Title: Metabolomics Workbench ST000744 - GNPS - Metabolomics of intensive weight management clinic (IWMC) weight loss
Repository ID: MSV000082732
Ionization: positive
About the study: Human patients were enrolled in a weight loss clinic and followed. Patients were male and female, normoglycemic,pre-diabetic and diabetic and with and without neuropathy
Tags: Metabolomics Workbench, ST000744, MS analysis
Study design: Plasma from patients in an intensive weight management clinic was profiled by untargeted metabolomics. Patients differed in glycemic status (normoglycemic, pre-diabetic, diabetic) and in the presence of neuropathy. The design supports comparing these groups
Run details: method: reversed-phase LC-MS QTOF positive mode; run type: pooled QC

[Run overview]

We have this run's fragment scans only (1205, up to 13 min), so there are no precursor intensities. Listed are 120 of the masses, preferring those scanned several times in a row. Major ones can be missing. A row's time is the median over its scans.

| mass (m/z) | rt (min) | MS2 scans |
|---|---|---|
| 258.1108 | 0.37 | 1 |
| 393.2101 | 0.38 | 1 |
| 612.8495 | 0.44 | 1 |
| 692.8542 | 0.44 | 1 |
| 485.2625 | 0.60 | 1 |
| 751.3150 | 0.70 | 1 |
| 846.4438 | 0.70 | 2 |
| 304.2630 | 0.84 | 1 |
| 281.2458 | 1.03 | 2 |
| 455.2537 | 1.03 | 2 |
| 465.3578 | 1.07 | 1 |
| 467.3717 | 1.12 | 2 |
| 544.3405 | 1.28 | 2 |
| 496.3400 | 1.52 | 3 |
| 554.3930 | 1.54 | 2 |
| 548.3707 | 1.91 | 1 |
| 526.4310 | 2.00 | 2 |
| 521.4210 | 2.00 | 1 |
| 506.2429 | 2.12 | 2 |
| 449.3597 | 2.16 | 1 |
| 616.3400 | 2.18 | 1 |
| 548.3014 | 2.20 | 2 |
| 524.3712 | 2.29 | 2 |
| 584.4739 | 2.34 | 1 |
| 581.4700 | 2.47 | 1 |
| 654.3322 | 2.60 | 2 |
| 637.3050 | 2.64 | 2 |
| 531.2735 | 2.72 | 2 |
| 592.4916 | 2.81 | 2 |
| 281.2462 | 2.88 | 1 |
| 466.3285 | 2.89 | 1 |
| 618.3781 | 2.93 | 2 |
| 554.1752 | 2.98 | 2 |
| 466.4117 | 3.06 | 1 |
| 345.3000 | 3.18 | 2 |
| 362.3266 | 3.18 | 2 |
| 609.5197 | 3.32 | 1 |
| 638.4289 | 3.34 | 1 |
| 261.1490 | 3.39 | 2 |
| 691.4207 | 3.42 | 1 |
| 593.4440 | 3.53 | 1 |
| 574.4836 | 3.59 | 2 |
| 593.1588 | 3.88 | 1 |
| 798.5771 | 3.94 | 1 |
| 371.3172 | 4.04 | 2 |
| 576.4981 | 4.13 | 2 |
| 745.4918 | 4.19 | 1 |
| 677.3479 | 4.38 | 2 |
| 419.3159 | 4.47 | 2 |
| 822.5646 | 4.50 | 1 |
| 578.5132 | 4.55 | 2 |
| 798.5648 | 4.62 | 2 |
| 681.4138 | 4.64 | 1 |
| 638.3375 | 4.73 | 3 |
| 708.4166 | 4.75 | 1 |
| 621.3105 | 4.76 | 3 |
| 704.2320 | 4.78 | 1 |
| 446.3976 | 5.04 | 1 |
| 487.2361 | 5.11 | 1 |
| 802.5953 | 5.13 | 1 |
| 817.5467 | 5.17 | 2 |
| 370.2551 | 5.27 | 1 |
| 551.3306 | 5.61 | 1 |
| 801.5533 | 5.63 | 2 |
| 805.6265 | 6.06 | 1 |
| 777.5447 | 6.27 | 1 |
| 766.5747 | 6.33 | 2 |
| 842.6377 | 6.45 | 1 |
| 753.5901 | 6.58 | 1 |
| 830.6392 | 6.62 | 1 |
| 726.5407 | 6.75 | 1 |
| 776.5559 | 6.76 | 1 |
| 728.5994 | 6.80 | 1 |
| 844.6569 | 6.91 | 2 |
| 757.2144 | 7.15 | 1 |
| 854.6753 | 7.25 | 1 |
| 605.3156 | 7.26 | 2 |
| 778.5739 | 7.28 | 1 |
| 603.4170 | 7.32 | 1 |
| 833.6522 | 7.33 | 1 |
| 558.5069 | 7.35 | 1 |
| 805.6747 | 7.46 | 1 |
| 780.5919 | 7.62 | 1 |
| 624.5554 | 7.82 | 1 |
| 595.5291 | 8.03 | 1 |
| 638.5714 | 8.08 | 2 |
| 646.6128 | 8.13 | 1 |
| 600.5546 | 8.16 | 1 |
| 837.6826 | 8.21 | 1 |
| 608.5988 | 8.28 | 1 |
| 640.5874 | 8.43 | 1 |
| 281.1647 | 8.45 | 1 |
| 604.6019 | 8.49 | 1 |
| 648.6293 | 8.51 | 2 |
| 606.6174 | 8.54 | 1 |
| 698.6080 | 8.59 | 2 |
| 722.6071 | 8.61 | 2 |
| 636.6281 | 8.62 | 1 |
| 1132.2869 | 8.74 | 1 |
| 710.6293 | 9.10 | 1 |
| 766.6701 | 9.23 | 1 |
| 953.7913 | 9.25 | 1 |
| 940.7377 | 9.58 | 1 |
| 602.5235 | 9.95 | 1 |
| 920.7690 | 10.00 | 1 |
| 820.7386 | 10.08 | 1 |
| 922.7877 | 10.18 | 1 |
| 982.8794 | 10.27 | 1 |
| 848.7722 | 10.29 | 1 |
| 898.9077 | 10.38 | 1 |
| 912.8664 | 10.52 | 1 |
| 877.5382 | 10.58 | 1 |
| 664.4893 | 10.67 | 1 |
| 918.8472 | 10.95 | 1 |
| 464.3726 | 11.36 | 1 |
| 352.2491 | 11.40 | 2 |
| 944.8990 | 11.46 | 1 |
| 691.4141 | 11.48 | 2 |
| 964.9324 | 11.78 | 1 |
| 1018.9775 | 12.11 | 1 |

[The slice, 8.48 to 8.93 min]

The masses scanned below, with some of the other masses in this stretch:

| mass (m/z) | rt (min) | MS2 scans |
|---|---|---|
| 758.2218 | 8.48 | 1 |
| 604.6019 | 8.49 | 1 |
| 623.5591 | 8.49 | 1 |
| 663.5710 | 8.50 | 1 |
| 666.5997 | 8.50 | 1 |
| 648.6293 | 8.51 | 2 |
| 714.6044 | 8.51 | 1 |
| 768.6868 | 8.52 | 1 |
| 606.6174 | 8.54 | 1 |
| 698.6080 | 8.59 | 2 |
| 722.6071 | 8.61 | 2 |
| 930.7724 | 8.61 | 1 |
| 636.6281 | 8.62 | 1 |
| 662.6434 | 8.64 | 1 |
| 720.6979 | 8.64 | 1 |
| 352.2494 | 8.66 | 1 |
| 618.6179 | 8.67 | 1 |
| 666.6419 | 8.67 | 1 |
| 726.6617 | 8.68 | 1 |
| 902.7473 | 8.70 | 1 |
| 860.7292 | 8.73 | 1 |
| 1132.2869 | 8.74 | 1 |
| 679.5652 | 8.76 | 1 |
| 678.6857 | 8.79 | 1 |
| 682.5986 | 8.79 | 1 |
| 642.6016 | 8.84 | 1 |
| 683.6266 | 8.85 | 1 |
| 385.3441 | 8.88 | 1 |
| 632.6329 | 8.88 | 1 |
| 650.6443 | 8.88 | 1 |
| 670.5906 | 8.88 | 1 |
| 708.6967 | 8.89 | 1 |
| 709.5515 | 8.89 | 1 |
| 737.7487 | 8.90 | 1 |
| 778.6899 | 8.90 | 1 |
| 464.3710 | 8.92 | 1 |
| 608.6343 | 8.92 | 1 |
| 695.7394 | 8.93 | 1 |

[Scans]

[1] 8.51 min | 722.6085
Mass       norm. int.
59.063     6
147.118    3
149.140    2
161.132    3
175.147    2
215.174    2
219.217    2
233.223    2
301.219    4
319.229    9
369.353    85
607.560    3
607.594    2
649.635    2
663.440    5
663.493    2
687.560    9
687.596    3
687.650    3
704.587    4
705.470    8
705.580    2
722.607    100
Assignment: Ion formula probably C47H80NO4+. (p = 0.71). Likely class: Steroids and steroid derivatives.
Peak assignments:
369.353 C27H45+
722.607 C47H80NO4+ precursor

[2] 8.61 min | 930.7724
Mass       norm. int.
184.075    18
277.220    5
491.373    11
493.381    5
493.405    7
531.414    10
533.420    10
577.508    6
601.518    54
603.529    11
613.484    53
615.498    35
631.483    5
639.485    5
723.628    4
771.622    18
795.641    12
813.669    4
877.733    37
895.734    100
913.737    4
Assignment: Likely formula C57H100O8 ([M+NH4]+, ion C57H104NO8+). (p = 0.90).
Peak assignments:
184.075 C12H10NO+
491.373 C30H51O5+
493.381 C37H49+
493.405 C34H53O2+
533.420 C33H57O5+
601.518 C39H69O4+
613.484 C39H65O5+
615.498 C39H67O5+
639.485 C37H67O8+
723.628 C48H83O4+
877.733 C57H97O6+ (2 H2O + NH3 lost)
895.734 C57H99O7+ (H2O + NH3 lost)

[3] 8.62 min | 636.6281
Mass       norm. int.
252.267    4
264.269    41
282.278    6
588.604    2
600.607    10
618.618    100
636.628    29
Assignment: Cer 18:1;O2/23:0, C41H81NO3, [M+H]+; ceramide by its class-specific fragments. Double-bond positions are not determined.
Peak assignments:
264.269 C18H34N+
282.278 C18H36NO+
600.607 C41H78NO+ (2 H2O lost)
618.618 C41H80NO2+ (H2O lost)
636.628 C41H82NO3+ precursor

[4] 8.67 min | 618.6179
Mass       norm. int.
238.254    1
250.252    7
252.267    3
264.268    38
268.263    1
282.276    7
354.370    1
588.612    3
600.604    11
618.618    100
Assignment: Appears at about the same time as scan 3, and the two masses fit one molecule, C41H81NO3, as [M+H]+ there and [M+H-H2O]+ here. The ion is then C41H80NO2+.
Peak assignments:
250.252 C17H32N+
252.267 C17H34N+
264.268 C18H34N+
600.604 C41H78NO+ (H2O lost)
618.618 C41H80NO2+ precursor

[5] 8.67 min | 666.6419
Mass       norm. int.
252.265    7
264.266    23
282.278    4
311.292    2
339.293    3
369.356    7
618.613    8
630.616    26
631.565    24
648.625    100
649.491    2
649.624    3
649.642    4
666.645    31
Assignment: [M+H]+ of Cer 42:1;O3, C42H83NO4. (p = 0.98).
Peak assignments:
264.266 C18H34N+
618.613 C41H80NO2+ (CH4O2 lost)
630.616 C42H80NO2+ (2 H2O lost)
648.625 C42H82NO3+ (H2O lost)
666.645 C42H84NO4+ precursor

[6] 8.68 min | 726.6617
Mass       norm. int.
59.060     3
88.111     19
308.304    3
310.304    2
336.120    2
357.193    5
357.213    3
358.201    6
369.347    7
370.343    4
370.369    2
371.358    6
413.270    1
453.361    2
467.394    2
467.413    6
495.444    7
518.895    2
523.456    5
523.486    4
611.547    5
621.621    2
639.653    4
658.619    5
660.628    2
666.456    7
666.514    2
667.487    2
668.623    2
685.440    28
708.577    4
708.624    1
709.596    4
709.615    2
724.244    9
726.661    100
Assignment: Ion formula probably C44H88NO6+.

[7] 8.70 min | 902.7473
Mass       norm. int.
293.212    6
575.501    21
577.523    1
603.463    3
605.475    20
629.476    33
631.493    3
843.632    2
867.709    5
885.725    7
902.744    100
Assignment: Ion formula probably C55H100NO8+.
Peak assignments:
293.212 C18H29O3+
575.501 C37H67O4+
603.463 C37H63O6+
605.475 C37H65O6+
629.476 C39H65O6+
631.493 C39H67O6+
867.709 C55H95O7+ (H2O + NH3 lost)
902.744 C55H100NO8+ precursor

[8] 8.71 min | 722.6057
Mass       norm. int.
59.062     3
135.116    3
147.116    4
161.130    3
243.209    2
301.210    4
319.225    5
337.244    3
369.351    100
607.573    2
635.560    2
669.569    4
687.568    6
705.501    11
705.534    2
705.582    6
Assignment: Probably CE 20:4;O2, C47H76O4, as [M+NH4]+. (p = 0.85).
Peak assignments:
319.225 C20H31O3+
369.351 C27H45+
687.568 C47H75O3+ (H2O + NH3 lost)
705.582 C47H77O4+ (NH3 lost)

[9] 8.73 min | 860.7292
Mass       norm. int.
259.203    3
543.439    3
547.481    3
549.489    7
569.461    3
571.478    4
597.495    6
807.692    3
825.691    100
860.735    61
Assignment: Likely formula C53H94O7 ([M+NH4]+, ion C53H98NO7+). (p = 0.94). Likely class: Glycerolipids.
Peak assignments:
549.489 C35H65O4+
825.691 C53H93O6+ (H2O + NH3 lost)
860.735 C53H98NO7+ precursor

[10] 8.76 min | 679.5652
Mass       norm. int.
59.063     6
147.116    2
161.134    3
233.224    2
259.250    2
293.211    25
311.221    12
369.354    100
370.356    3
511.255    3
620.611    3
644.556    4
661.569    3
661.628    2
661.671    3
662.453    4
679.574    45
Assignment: Composition C45H75O4+; not identified further. (p = 0.98).
Peak assignments:
293.211 C18H29O3+
311.221 C18H31O4+
369.354 C27H45+

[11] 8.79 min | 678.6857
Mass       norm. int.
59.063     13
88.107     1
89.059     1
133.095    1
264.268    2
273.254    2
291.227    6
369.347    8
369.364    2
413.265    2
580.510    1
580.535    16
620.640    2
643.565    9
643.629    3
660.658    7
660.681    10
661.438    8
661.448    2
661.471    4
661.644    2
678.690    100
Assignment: Reads as inorganic or metal-containing ion. A better scan would help confirm this. (p = 0.78)

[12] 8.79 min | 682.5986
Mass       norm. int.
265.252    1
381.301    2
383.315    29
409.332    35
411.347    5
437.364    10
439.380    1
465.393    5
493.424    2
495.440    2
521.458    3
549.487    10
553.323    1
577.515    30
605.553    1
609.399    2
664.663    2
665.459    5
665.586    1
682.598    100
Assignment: triacylglycerol; TG 38:1; C41H76O6; [M+NH4]+. Sum composition; the individual chains are not resolved.
Peak assignments:
381.301 C23H41O4+
383.315 C23H43O4+
409.332 C25H45O4+
411.347 C25H47O4+
437.364 C27H49O4+
465.393 C29H53O4+
493.424 C31H57O4+
495.440 C31H59O4+
521.458 C33H61O4+
549.487 C35H65O4+
577.515 C37H69O4+
682.598 C41H80NO6+ precursor

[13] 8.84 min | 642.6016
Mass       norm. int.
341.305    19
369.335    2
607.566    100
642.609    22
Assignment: Ion formula probably C39H80NO5+.
Peak assignments:
341.305 C21H41O3+
607.566 C39H75O4+ (H2O + NH3 lost)
642.609 C39H80NO5+ precursor

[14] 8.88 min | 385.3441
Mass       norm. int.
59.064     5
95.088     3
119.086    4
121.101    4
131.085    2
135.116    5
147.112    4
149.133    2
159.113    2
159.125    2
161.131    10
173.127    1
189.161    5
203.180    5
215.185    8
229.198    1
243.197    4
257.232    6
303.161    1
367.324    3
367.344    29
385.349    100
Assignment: Ion formula probably C27H45O+. May be an in-source fragment.

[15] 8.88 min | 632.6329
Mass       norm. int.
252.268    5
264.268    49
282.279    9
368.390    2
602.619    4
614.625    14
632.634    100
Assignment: Composition C42H82NO2+; not identified further. (p = 1.00).
Peak assignments:
252.268 C17H34N+
264.268 C18H34N+
282.279 C18H36NO+
368.390 C24H50NO+
602.619 C41H80NO+ (CH2O lost)
614.625 C42H80NO+ (H2O lost)
632.634 C42H82NO2+ precursor

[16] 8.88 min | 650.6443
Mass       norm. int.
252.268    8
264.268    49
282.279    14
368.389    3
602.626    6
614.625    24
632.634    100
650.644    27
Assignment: Level 3: Cer 18:1;O2/24:0 | C42H83NO3 | [M+H]+.
Peak assignments:
252.268 C17H34N+
264.268 C18H34N+
282.279 C18H36NO+
602.626 C41H80NO+ (CH4O2 lost)
614.625 C42H80NO+ (2 H2O lost)
632.634 C42H82NO2+ (H2O lost)
650.644 C42H84NO3+ precursor

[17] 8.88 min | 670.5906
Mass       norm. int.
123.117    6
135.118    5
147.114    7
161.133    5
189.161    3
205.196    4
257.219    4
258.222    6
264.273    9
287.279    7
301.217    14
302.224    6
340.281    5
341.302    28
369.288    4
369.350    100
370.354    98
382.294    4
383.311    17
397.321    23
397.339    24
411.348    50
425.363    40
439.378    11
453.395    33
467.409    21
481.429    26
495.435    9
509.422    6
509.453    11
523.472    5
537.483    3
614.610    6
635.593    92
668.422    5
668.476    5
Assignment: Composition C42H81KNO2+; not identified further. Another ion of the same compound would help confirm this.

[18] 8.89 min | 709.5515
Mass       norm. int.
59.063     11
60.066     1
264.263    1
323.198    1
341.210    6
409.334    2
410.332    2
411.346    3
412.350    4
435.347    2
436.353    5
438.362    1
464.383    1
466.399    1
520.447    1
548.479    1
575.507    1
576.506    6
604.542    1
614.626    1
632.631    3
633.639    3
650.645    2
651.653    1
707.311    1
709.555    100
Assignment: Ion formula probably C47H74NaO3+. Another ion of the same compound would help confirm this.

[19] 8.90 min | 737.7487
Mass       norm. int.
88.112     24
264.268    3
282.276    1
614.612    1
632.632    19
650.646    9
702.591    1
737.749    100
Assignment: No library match. Candidate ion formulas, none certain: C47H97N2O3+ 0.36. Small ions: 88.112 C5H14N+.

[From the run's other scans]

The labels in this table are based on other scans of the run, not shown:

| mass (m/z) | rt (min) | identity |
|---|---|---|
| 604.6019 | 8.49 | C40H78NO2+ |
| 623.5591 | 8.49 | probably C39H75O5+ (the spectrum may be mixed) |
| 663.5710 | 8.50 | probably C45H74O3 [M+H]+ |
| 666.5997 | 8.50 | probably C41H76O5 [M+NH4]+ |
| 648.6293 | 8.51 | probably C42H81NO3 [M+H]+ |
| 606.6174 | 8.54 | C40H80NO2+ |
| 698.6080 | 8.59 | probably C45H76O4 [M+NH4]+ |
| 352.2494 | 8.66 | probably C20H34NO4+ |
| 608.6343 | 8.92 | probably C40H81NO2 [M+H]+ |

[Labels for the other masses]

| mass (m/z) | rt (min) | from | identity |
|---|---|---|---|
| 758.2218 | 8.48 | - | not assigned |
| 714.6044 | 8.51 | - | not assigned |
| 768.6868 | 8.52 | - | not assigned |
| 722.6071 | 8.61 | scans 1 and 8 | likely CE 20:4;O2, C47H76O4 [M+NH4]+ |
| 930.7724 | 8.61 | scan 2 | probably C57H100O8 [M+NH4]+ |
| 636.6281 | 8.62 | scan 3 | Cer 18:1;O2/23:0, C41H81NO3 [M+H]+ |
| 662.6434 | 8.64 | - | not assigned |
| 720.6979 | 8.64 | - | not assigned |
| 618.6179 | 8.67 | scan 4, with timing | probably [M+H-H2O]+ of the molecule that gives 636.6281 (Cer 18:1;O2/23:0) |
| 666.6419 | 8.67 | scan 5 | Cer 42:1;O3, C42H83NO4 [M+H]+ |
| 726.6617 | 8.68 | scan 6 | tentatively C44H88NO6+ |
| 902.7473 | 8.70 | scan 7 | tentatively C55H100NO8+ |
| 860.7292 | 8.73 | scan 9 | probably C53H94O7 [M+NH4]+ |
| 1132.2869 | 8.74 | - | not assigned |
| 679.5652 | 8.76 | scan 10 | C45H75O4+ |
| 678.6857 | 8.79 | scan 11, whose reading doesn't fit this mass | not assigned |
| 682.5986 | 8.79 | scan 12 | TG 38:1, C41H76O6 [M+NH4]+ |
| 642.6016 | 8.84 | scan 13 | tentatively C39H80NO5+ |
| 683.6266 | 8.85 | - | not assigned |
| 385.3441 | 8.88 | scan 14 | tentatively C27H45O+ |
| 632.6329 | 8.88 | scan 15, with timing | probably [M+H-H2O]+ of the molecule that gives 650.6443 (Cer 18:1;O2/24:0) |
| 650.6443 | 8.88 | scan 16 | Cer 18:1;O2/24:0, C42H83NO3 [M+H]+ |
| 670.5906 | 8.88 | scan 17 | probably C42H81KNO2+ |
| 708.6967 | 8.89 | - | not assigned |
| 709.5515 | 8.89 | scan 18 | tentatively C47H74NaO3+ |
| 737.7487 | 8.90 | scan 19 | not assigned |
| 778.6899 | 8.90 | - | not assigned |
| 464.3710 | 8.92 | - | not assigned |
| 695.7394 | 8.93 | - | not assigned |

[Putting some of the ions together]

- At 8.62 min, 2 masses probably come from one molecule, Cer 18:1;O2/23:0 (C41H81NO3): 636.6281 [M+H]+ and 618.6179 [M+H-H2O]+.
- At 8.88 min, 2 masses probably come from one molecule, Cer 18:1;O2/24:0 (C42H83NO3): 650.6443 [M+H]+ and 632.6329 [M+H-H2O]+.